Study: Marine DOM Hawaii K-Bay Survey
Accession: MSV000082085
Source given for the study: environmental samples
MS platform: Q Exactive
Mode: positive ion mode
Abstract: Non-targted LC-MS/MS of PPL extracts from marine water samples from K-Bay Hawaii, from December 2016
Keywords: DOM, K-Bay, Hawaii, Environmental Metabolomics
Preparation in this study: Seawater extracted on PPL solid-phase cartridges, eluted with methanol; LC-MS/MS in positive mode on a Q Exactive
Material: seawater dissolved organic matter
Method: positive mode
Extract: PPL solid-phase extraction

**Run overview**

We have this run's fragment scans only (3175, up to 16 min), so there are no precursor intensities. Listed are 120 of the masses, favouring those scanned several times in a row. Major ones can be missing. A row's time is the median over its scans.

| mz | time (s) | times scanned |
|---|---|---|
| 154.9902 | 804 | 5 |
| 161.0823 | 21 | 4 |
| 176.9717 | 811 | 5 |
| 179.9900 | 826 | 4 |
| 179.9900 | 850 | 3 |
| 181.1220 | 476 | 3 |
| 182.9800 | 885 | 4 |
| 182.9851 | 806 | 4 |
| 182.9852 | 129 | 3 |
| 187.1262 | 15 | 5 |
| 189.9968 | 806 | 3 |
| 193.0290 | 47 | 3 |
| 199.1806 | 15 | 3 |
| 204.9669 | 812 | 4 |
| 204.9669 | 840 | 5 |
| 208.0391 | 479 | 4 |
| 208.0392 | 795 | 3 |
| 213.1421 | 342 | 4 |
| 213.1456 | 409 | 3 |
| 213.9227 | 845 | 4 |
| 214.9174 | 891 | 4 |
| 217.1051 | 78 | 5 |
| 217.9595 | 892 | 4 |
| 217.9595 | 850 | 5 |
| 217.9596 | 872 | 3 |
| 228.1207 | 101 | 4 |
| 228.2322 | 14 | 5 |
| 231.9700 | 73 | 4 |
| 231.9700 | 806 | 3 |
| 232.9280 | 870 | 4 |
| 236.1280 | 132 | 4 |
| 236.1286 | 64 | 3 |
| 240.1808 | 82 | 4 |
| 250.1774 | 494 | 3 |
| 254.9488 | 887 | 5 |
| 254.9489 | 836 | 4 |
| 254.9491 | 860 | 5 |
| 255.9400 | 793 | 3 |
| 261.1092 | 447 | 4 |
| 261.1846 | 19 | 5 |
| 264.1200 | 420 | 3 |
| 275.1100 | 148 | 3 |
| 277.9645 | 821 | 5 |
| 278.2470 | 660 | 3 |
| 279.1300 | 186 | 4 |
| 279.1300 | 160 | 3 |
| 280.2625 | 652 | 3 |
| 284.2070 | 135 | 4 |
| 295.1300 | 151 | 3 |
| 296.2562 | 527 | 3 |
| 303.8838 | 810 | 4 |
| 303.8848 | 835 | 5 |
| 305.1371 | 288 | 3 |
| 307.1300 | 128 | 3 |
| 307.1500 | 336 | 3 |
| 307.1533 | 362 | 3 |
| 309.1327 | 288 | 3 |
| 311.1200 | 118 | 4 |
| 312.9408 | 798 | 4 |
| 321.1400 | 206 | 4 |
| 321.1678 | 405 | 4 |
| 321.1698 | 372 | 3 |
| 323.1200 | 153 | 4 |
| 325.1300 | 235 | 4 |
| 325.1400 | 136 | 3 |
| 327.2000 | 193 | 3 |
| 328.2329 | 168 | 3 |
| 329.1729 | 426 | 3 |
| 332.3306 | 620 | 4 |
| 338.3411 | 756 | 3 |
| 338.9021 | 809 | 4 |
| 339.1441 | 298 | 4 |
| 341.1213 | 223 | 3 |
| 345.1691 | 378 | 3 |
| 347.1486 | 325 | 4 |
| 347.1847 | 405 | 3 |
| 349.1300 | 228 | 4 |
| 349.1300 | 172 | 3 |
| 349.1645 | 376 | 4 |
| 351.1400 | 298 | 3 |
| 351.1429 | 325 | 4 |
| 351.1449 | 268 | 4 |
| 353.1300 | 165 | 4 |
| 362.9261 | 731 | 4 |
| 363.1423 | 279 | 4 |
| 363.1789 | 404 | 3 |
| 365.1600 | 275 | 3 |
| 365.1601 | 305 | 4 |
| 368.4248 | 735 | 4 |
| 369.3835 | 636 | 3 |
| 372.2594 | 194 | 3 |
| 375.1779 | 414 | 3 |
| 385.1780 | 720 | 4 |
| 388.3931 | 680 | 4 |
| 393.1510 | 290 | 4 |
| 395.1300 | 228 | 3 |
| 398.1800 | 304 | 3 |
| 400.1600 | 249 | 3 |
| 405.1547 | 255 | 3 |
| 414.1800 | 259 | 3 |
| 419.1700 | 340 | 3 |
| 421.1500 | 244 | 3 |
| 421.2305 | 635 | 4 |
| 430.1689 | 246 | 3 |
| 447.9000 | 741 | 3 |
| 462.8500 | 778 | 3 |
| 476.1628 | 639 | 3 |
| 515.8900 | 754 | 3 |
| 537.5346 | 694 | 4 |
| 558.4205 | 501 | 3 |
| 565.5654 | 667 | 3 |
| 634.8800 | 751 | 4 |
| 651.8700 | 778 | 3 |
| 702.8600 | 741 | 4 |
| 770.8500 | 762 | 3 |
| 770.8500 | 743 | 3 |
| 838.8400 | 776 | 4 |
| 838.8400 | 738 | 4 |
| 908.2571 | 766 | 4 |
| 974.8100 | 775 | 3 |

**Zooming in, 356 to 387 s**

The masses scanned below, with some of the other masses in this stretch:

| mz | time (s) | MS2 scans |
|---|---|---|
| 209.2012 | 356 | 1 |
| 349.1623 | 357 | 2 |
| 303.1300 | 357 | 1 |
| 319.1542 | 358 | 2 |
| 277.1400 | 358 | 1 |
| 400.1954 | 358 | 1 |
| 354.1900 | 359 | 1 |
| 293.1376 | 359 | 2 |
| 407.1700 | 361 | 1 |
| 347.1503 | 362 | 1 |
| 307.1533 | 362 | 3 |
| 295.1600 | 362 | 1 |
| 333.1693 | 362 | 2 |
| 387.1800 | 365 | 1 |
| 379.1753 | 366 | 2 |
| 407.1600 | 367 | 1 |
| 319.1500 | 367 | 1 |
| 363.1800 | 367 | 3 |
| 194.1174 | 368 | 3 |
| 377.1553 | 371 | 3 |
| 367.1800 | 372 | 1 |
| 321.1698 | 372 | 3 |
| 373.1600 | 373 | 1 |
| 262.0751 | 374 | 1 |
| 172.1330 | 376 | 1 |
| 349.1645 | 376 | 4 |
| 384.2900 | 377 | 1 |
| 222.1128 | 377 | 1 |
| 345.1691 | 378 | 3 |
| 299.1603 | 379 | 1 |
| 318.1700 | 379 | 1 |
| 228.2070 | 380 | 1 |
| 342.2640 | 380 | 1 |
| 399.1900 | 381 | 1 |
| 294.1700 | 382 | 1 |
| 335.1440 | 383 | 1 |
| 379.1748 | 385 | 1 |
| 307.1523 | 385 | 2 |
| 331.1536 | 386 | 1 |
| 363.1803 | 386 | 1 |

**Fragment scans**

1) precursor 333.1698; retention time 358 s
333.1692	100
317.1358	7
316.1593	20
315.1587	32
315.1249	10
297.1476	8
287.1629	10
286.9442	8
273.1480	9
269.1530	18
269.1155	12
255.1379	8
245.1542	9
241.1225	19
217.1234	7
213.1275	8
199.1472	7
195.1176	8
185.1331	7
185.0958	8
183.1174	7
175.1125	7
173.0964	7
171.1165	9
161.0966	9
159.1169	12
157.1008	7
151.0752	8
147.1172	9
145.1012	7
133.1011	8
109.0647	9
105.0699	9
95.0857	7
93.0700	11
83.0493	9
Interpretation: Ion formula C19H25O5+; adduct and structure open. Estimated probability 0.98.
Fragment ions: 333.1692 precursor | 315.1587 C19H23O4+ (loss of H2O) | 297.1476 C19H21O3+ (loss of 2 H2O) | 287.1629 C18H23O3+ (loss of CH2O2) | 273.1480 C17H21O3+ (loss of C2H4O2) | 269.1530 C18H21O2+ (loss of CH2O2 + H2O) | 255.1379 C17H19O2+ (loss of C2H6O3) | 245.1542 C16H21O2+ (loss of C3H4O3) | 241.1225 C16H17O2+ (loss of C3H8O3) | 217.1234 C14H17O2+ | 213.1275 C15H17O+ | 199.1472 C15H19+ | 195.1176 C15H15+ | 185.1331 C14H17+ | 185.0958 C13H13O+ | 183.1174 C14H15+ | 175.1125 C12H15O+ | 173.0964 C12H13O+ | 171.1165 C13H15+ | 161.0966 C11H13O+ | 159.1169 C12H15+ | 157.1008 C12H13+ | 151.0752 C9H11O2+ | 147.1172 C11H15+ | 145.1012 C11H13+ | 133.1011 C10H13+ | 109.0647 C7H9O+ | 105.0699 C8H9+ | 95.0857 C7H11+ | 93.0700 C7H9+ | 83.0493 C5H7O+

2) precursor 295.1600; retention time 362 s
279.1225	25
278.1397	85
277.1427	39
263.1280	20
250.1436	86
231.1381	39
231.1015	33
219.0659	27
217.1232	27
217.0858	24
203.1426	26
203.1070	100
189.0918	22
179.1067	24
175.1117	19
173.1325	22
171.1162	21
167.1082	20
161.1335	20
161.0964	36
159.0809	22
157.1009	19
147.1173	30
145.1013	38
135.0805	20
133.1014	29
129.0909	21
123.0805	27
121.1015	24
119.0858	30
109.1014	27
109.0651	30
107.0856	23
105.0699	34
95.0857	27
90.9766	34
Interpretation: Fragments with one fitting formula: 161.1335 C12H17+, 95.0857 C7H11+. No formula scored well. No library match.

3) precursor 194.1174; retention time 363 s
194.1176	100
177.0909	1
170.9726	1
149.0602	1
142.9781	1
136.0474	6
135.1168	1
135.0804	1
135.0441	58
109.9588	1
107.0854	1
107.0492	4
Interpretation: Ion formula C11H16NO2+; adduct and structure open. Estimated probability 0.99.
Fragment ions: 194.1176 precursor | 135.0441 C8H7O2+ (loss of C3H9N) | 107.0492 C7H7O+ (loss of C4H9NO)

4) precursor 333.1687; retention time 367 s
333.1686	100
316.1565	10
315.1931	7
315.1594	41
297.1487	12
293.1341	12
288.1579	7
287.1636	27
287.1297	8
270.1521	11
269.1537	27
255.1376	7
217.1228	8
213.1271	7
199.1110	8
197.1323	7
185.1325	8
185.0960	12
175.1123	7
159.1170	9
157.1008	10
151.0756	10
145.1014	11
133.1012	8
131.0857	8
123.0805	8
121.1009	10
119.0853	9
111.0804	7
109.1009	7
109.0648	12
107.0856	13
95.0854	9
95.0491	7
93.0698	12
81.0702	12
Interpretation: Ion formula C19H25O5+; adduct and structure open. Estimated probability 0.99.
Fragment ions: 333.1686 precursor | 315.1594 C19H23O4+ (loss of H2O) | 297.1487 C19H21O3+ (loss of 2 H2O) | 287.1636 C18H23O3+ (loss of CH2O2) | 287.1297 C17H19O4+ (loss of C2H6O) | 269.1537 C18H21O2+ (loss of CH2O2 + H2O) | 255.1376 C17H19O2+ (loss of C2H6O3) | 217.1228 C14H17O2+ | 213.1271 C15H17O+ | 199.1110 C14H15O+ | 197.1323 C15H17+ | 185.1325 C14H17+ | 185.0960 C13H13O+ | 175.1123 C12H15O+ | 159.1170 C12H15+ | 157.1008 C12H13+ | 151.0756 C9H11O2+ | 145.1014 C11H13+ | 133.1012 C10H13+ | 131.0857 C10H11+ | 123.0805 C8H11O+ | 121.1009 C9H13+ | 119.0853 C9H11+ | 111.0804 C7H11O+ | 109.1009 C8H13+ | 109.0648 C7H9O+ | 107.0856 C8H11+ | 95.0854 C7H11+ | 95.0491 C6H7O+ | 93.0698 C7H9+ | 81.0702 C6H9+

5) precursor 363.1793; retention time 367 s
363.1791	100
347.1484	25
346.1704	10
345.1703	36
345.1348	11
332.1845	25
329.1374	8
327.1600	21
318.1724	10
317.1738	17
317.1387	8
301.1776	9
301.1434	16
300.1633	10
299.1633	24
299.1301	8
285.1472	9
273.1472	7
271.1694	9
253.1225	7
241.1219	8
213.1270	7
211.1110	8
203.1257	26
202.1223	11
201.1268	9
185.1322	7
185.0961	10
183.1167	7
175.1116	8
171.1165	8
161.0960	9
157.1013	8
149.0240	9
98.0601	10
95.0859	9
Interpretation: Ion formula C20H27O6+; adduct and structure open. Estimated probability 1.00.
Fragment ions: 363.1791 precursor | 347.1484 C19H23O6+ (loss of CH4) | 345.1703 C20H25O5+ (loss of H2O) | 329.1374 C19H21O5+ | 327.1600 C20H23O4+ (loss of 2 H2O) | 317.1738 C19H25O4+ (loss of CH2O2) | 317.1387 C18H21O5+ (loss of C2H6O) | 301.1434 C18H21O4+ (loss of C2H6O2) | 299.1633 C19H23O3+ (loss of CH2O2 + H2O) | 285.1472 C18H21O3+ (loss of C2H6O3) | 273.1472 C17H21O3+ (loss of C3H6O3) | 271.1694 C18H23O2+ (loss of C2H4O4) | 253.1225 C17H17O2+ | 241.1219 C16H17O2+ | 213.1270 C15H17O+ | 211.1110 C15H15O+ | 201.1268 C14H17O+ | 185.1322 C14H17+ | 185.0961 C13H13O+ | 183.1167 C14H15+ | 175.1116 C12H15O+ | 171.1165 C13H15+ | 161.0960 C11H13O+ | 157.1013 C12H13+ | 149.0240 C8H5O3+ | 95.0859 C7H11+

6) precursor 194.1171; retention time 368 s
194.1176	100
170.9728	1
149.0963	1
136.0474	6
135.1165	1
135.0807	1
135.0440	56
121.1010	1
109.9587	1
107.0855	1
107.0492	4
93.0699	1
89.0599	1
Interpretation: Ion formula C11H16NO2+; adduct and structure open. Estimated probability 0.99.
Fragment ions: 194.1176 precursor | 135.0440 C8H7O2+ (loss of C3H9N) | 107.0492 C7H7O+ (loss of C4H9NO)

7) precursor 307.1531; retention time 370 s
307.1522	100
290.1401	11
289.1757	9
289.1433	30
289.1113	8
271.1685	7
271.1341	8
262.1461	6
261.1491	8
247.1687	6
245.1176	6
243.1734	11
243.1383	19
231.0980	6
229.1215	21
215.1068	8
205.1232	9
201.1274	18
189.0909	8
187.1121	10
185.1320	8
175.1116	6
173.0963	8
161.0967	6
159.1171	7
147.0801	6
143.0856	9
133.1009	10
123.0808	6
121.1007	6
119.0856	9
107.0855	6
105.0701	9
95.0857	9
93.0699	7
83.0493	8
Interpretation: Ion C17H23O5+, likely [M+H]+ of C17H22O5; structure open. Estimated probability 0.85.
Ranked candidates for C17H22O5 [M+H]+: Tenulin, CC1CC2OC(=O)C3(C)C2C(OC3(C)O)C2(C)C(=O)C=CC12: 49% | Manginoid E, CC1CCC2C3(C)CC45CC12OC4(O3)C1(O)COC(C1)C5=O: 5% | none of these: 46%
Fragment ions: 307.1522 precursor | 289.1433 C17H21O4+ (loss of H2O) | 271.1341 C17H19O3+ (loss of 2 H2O) | 261.1491 C16H21O3+ (loss of CH2O2) | 245.1176 C15H17O3+ (loss of C2H6O2) | 243.1383 C16H19O2+ (loss of CH2O2 + H2O) | 229.1215 C15H17O2+ (loss of C2H6O3) | 215.1068 C14H15O2+ (loss of C3H8O3) | 205.1232 C13H17O2+ | 201.1274 C14H17O+ | 189.0909 C12H13O2+ | 187.1121 C13H15O+ | 185.1320 C14H17+ | 175.1116 C12H15O+ | 173.0963 C12H13O+ | 161.0967 C11H13O+ | 159.1171 C12H15+ | 147.0801 C10H11O+ | 143.0856 C11H11+ | 133.1009 C10H13+ | 123.0808 C8H11O+ | 121.1007 C9H13+ | 119.0856 C9H11+ | 107.0855 C8H11+ | 105.0701 C8H9+ | 95.0857 C7H11+ | 93.0699 C7H9+ | 83.0493 C5H7O+

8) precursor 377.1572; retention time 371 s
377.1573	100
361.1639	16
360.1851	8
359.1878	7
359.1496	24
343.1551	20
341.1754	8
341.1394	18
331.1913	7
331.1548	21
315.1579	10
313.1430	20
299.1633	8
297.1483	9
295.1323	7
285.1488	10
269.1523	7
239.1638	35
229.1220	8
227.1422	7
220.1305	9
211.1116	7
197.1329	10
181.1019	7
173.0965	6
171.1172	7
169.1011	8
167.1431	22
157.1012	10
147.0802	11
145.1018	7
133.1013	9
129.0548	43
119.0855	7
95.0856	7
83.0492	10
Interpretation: Ion formula C20H25O7+; adduct and structure open. Estimated probability 1.00.
Fragment ions: 377.1573 precursor | 359.1496 C20H23O6+ (loss of H2O) | 341.1394 C20H21O5+ (loss of 2 H2O) | 331.1548 C19H23O5+ (loss of CH2O2) | 315.1579 C19H23O4+ (loss of CH2O3) | 313.1430 C19H21O4+ (loss of CH2O2 + H2O) | 299.1633 C19H23O3+ (loss of CH2O4) | 297.1483 C19H21O3+ (loss of CH4O4) | 295.1323 C19H19O3+ | 285.1488 C18H21O3+ (loss of C2H4O4) | 269.1523 C18H21O2+ | 229.1220 C15H17O2+ | 227.1422 C16H19O+ | 211.1116 C15H15O+ | 197.1329 C15H17+ | 181.1019 C14H13+ | 173.0965 C12H13O+ | 171.1172 C13H15+ | 169.1011 C13H13+ | 167.1431 C11H19O+ | 157.1012 C12H13+ | 147.0802 C10H11O+ | 145.1018 C11H13+ | 133.1013 C10H13+ | 129.0548 C6H9O3+ | 119.0855 C9H11+ | 95.0856 C7H11+ | 83.0492 C5H7O+

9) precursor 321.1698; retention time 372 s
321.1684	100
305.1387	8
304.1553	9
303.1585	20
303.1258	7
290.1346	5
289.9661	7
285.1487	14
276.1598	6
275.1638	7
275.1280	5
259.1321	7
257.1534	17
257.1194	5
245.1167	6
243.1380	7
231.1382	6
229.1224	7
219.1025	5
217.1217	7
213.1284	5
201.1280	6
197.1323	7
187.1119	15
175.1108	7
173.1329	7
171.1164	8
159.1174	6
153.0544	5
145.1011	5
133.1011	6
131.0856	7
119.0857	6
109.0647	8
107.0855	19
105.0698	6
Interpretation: Ion formula C18H25O5+; adduct and structure open. Estimated probability 0.98.
Fragment ions: 321.1684 precursor | 305.1387 C17H21O5+ (loss of CH4) | 303.1585 C18H23O4+ (loss of H2O) | 285.1487 C18H21O3+ (loss of 2 H2O) | 275.1638 C17H23O3+ (loss of CH2O2) | 275.1280 C16H19O4+ (loss of C2H6O) | 259.1321 C16H19O3+ (loss of C2H6O2) | 257.1534 C17H21O2+ (loss of CH2O2 + H2O) | 245.1167 C15H17O3+ (loss of C3H8O2) | 243.1380 C16H19O2+ (loss of C2H6O3) | 231.1382 C15H19O2+ (loss of C3H6O3) | 229.1224 C15H17O2+ (loss of C3H8O3) | 219.1025 C13H15O3+ | 217.1217 C14H17O2+ | 213.1284 C15H17O+ | 201.1280 C14H17O+ | 197.1323 C15H17+ | 187.1119 C13H15O+ | 175.1108 C12H15O+ | 173.1329 C13H17+ | 171.1164 C13H15+ | 159.1174 C12H15+ | 153.0544 C8H9O3+ | 145.1011 C11H13+ | 133.1011 C10H13+ | 131.0856 C10H11+ | 119.0857 C9H11+ | 109.0647 C7H9O+ | 107.0855 C8H11+ | 105.0698 C8H9+

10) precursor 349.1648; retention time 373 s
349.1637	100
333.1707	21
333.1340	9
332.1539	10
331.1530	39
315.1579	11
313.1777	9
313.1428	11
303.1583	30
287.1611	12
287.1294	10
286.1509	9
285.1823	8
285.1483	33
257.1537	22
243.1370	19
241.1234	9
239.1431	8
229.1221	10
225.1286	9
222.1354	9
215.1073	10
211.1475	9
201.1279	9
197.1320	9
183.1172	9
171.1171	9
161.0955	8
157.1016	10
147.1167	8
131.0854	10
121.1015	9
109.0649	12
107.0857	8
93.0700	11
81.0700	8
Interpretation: Ion formula C19H25O6+; adduct and structure open. Estimated probability 1.00.
Fragment ions: 349.1637 precursor | 333.1340 C18H21O6+ (loss of CH4) | 331.1530 C19H23O5+ (loss of H2O) | 313.1428 C19H21O4+ (loss of 2 H2O) | 303.1583 C18H23O4+ (loss of CH2O2) | 287.1294 C17H19O4+ (loss of C2H6O2) | 285.1483 C18H21O3+ (loss of CH2O2 + H2O) | 257.1537 C17H21O2+ (loss of C2H4O4) | 243.1370 C16H19O2+ | 241.1234 C16H17O2+ | 239.1431 C17H19O+ | 229.1221 C15H17O2+ | 225.1286 C16H17O+ | 215.1073 C14H15O2+ | 211.1475 C16H19+ | 201.1279 C14H17O+ | 197.1320 C15H17+ | 183.1172 C14H15+ | 171.1171 C13H15+ | 161.0955 C11H13O+ | 157.1016 C12H13+ | 147.1167 C11H15+ | 131.0854 C10H11+ | 121.1015 C9H13+ | 109.0649 C7H9O+ | 107.0857 C8H11+ | 93.0700 C7H9+ | 81.0700 C6H9+

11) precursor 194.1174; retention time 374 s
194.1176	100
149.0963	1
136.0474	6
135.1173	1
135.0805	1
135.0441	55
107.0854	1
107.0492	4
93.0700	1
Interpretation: Ion formula C11H16NO2+; adduct and structure open. Estimated probability 0.99.
Fragment ions: 194.1176 precursor | 135.0441 C8H7O2+ (loss of C3H9N) | 107.0492 C7H7O+ (loss of C4H9NO)

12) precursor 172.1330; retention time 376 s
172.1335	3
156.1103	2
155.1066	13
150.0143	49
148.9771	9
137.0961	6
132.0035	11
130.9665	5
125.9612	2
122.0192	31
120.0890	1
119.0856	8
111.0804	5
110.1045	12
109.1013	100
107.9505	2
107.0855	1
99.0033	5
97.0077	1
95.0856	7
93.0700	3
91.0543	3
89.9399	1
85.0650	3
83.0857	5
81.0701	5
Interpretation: Ion C9H18NO2+, likely [M+NH4]+ of C9H14O2; structure open. Estimated probability 0.95.
Fragment ions: 172.1335 precursor | 155.1066 C9H15O2+ (loss of NH3) | 137.0961 C9H13O+ (loss of H2O + NH3) | 119.0856 C9H11+ (loss of 2 H2O + NH3) | 111.0804 C7H11O+ (loss of C2H7NO) | 109.1013 C8H13+ (loss of CH5NO2) | 95.0856 C7H11+ (loss of C2H7NO2) | 83.0857 C6H11+ (loss of C3H7NO2) | 81.0701 C6H9+ (loss of C3H9NO2)

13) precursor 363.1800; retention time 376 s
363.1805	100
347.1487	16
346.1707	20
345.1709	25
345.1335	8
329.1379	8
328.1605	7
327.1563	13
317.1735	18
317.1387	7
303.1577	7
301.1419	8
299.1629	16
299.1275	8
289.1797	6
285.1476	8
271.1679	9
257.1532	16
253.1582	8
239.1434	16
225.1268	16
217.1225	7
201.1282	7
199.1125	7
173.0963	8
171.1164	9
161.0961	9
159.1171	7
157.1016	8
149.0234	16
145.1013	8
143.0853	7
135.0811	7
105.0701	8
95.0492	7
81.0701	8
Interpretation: Ion C20H27O6+, likely [M+H]+ of C20H26O6; structure open. Estimated probability 0.87.
Fragment ions: 363.1805 precursor | 347.1487 C19H23O6+ (loss of CH4) | 345.1709 C20H25O5+ (loss of H2O) | 329.1379 C19H21O5+ | 317.1735 C19H25O4+ (loss of CH2O2) | 317.1387 C18H21O5+ (loss of C2H6O) | 303.1577 C18H23O4+ (loss of C2H4O2) | 301.1419 C18H21O4+ (loss of C2H6O2) | 299.1629 C19H23O3+ (loss of CH2O2 + H2O) | 299.1275 C18H19O4+ | 289.1797 C18H25O3+ (loss of C2H2O3) | 285.1476 C18H21O3+ (loss of C2H6O3) | 271.1679 C18H23O2+ (loss of C2H4O4) | 257.1532 C17H21O2+ | 253.1582 C18H21O+ | 239.1434 C17H19O+ | 225.1268 C16H17O+ | 217.1225 C14H17O2+ | 201.1282 C14H17O+ | 199.1125 C14H15O+ | 173.0963 C12H13O+ | 171.1164 C13H15+ | 161.0961 C11H13O+ | 159.1171 C12H15+ | 157.1016 C12H13+ | 149.0234 C8H5O3+ | 145.1013 C11H13+ | 143.0853 C11H11+ | 135.0811 C9H11O+ | 105.0701 C8H9+ | 95.0492 C6H7O+ | 81.0701 C6H9+

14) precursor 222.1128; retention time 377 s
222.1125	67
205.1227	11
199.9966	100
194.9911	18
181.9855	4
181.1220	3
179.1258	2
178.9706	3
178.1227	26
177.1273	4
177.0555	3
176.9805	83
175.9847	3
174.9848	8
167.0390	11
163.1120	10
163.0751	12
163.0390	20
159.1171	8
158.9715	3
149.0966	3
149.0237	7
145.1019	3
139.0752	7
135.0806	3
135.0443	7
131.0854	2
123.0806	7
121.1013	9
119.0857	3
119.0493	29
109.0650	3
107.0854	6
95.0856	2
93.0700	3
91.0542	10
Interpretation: Ion formula probably C12H16NO3+. Some main peaks are unassigned, so the spectrum may be mixed.

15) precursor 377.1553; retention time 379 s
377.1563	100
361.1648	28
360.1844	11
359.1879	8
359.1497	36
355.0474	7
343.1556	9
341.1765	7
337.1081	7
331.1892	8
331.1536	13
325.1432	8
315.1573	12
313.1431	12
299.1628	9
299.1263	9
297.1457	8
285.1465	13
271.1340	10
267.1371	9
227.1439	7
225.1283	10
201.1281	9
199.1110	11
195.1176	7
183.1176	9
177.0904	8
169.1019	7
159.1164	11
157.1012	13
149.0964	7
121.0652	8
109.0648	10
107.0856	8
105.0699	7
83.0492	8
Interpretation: Fragments with one fitting formula: 169.1019 C13H13+, 159.1164 C12H15+, 157.1012 C12H13+, 149.0964 C10H13O+, 121.0652 C8H9O+, 107.0856 C8H11+, 105.0699 C8H9+. No formula scored well. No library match.

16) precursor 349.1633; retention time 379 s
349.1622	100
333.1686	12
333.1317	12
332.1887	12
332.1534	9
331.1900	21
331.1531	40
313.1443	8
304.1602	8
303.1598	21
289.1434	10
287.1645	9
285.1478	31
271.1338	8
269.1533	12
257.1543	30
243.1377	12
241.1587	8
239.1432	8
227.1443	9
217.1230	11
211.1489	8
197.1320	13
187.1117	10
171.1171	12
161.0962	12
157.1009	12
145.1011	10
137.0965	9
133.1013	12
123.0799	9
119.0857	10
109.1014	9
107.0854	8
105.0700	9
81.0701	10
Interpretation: Ion formula probably C19H25O6+. Estimated probability 0.85.
Fragment ions: 349.1622 precursor | 333.1317 C18H21O6+ (loss of CH4) | 331.1531 C19H23O5+ (loss of H2O) | 313.1443 C19H21O4+ (loss of 2 H2O) | 303.1598 C18H23O4+ (loss of CH2O2) | 289.1434 C17H21O4+ (loss of C2H4O2) | 287.1645 C18H23O3+ (loss of CH2O3) | 285.1478 C18H21O3+ (loss of CH2O2 + H2O) | 271.1338 C17H19O3+ (loss of C2H6O3) | 269.1533 C18H21O2+ (loss of CH4O4) | 257.1543 C17H21O2+ (loss of C2H4O4) | 243.1377 C16H19O2+ | 241.1587 C17H21O+ | 239.1432 C17H19O+ | 227.1443 C16H19O+ | 217.1230 C14H17O2+ | 211.1489 C16H19+ | 197.1320 C15H17+ | 187.1117 C13H15O+ | 171.1171 C13H15+ | 161.0962 C11H13O+ | 157.1009 C12H13+ | 145.1011 C11H13+ | 137.0965 C9H13O+ | 133.1013 C10H13+ | 123.0799 C8H11O+ | 119.0857 C9H11+ | 109.1014 C8H13+ | 107.0854 C8H11+ | 105.0700 C8H9+ | 81.0701 C6H9+

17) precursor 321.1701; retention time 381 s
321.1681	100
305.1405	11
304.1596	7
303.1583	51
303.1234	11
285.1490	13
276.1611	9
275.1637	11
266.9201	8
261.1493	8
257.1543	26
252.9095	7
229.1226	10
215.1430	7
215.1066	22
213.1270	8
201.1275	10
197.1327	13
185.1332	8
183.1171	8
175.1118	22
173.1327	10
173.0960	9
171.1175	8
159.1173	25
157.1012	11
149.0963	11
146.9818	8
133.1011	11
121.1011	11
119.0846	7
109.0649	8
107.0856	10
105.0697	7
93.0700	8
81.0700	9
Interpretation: Ion formula probably C18H25O5+. Estimated probability 0.77.
Fragment ions: 321.1681 precursor | 303.1583 C18H23O4+ (loss of H2O) | 285.1490 C18H21O3+ (loss of 2 H2O) | 275.1637 C17H23O3+ (loss of CH2O2) | 261.1493 C16H21O3+ (loss of C2H4O2) | 257.1543 C17H21O2+ (loss of CH2O2 + H2O) | 229.1226 C15H17O2+ (loss of C3H8O3) | 215.1430 C15H19O+ | 215.1066 C14H15O2+ | 213.1270 C15H17O+ | 201.1275 C14H17O+ | 197.1327 C15H17+ | 185.1332 C14H17+ | 183.1171 C14H15+ | 175.1118 C12H15O+ | 173.1327 C13H17+ | 173.0960 C12H13O+ | 171.1175 C13H15+ | 159.1173 C12H15+ | 157.1012 C12H13+ | 149.0963 C10H13O+ | 133.1011 C10H13+ | 121.1011 C9H13+ | 119.0846 C9H11+ | 109.0649 C7H9O+ | 107.0856 C8H11+ | 105.0697 C8H9+ | 93.0700 C7H9+ | 81.0700 C6H9+

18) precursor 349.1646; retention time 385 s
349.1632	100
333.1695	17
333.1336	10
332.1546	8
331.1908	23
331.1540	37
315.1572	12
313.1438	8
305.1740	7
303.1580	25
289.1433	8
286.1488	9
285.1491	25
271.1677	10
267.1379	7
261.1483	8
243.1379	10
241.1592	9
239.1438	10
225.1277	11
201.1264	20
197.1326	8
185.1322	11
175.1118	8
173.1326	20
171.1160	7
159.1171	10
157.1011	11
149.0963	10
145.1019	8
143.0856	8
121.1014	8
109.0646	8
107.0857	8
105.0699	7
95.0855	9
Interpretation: Ion C19H25O6+, likely [M+H]+ of C19H24O6; structure open. Estimated probability 0.84.
Ranked candidates for C19H24O6 [M+H]+: CC(CO)C1OC(=O)C=C2C3(C)CCCC4(C)C(=O)OC(C43)C3OC213: 5% | Eurycomalactone, CC1=CC(=O)C(O)C2(C)C1CC(=O)C1(C)C3C(=O)OC(C3C)C(O)C12: 4% | Abybetaomicin D, CC1CC(C)C(O)=C2C(=O)OC34CC(C)C5OC23C(CC4C5O)C1=O: 3% | none of these: 88%
Fragment ions: 349.1632 precursor | 333.1336 C18H21O6+ (loss of CH4) | 331.1540 C19H23O5+ (loss of H2O) | 313.1438 C19H21O4+ (loss of 2 H2O) | 305.1740 C18H25O4+ (loss of CO2) | 303.1580 C18H23O4+ (loss of CH2O2) | 289.1433 C17H21O4+ (loss of C2H4O2) | 285.1491 C18H21O3+ (loss of CH2O2 + H2O) | 271.1677 C18H23O2+ (loss of CH2O4) | 267.1379 C18H19O2+ | 261.1483 C16H21O3+ (loss of C3H4O3) | 243.1379 C16H19O2+ | 241.1592 C17H21O+ | 239.1438 C17H19O+ | 225.1277 C16H17O+ | 201.1264 C14H17O+ | 197.1326 C15H17+ | 185.1322 C14H17+ | 175.1118 C12H15O+ | 173.1326 C13H17+ | 171.1160 C13H15+ | 159.1171 C12H15+ | 157.1011 C12H13+ | 149.0963 C10H13O+ | 145.1019 C11H13+ | 143.0856 C11H11+ | 121.1014 C9H13+ | 109.0646 C7H9O+ | 107.0857 C8H11+ | 105.0699 C8H9+ | 95.0855 C7H11+

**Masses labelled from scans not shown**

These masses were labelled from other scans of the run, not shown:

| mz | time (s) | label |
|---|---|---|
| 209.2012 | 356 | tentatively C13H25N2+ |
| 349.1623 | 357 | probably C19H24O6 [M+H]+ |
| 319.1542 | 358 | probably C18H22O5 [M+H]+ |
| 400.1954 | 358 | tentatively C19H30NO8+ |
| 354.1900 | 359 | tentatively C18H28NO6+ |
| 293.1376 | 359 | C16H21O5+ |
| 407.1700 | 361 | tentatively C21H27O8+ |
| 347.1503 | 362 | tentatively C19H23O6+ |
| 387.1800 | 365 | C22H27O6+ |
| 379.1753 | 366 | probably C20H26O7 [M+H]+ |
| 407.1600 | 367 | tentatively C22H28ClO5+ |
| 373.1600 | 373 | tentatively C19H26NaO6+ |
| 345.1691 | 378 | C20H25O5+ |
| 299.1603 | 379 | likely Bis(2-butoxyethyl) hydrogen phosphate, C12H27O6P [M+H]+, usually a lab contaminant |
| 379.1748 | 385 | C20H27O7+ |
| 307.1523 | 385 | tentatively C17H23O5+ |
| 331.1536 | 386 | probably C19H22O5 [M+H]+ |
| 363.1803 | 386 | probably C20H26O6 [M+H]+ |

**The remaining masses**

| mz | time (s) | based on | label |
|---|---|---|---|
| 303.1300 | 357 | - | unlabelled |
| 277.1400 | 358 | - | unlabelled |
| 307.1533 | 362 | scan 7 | probably C17H22O5 [M+H]+ |
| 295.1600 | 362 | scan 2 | unlabelled |
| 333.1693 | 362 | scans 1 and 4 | C19H25O5+ |
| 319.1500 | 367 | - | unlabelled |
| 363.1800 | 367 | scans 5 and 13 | probably C20H26O6 [M+H]+ |
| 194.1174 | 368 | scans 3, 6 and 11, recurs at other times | C11H16NO2+ (perhaps background, or a peak's tail) |
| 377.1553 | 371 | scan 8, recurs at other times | C20H25O7+ (perhaps background, or a peak's tail) |
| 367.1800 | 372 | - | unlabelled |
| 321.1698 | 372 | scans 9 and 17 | C18H25O5+ |
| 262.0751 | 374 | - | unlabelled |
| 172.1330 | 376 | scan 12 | probably C9H14O2 [M+NH4]+ |
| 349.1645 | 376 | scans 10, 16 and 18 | probably C19H24O6 [M+H]+ |
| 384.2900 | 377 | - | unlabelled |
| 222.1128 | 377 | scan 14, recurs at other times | tentatively C12H16NO3+ (the spectrum may be mixed) (perhaps background, or a peak's tail) |
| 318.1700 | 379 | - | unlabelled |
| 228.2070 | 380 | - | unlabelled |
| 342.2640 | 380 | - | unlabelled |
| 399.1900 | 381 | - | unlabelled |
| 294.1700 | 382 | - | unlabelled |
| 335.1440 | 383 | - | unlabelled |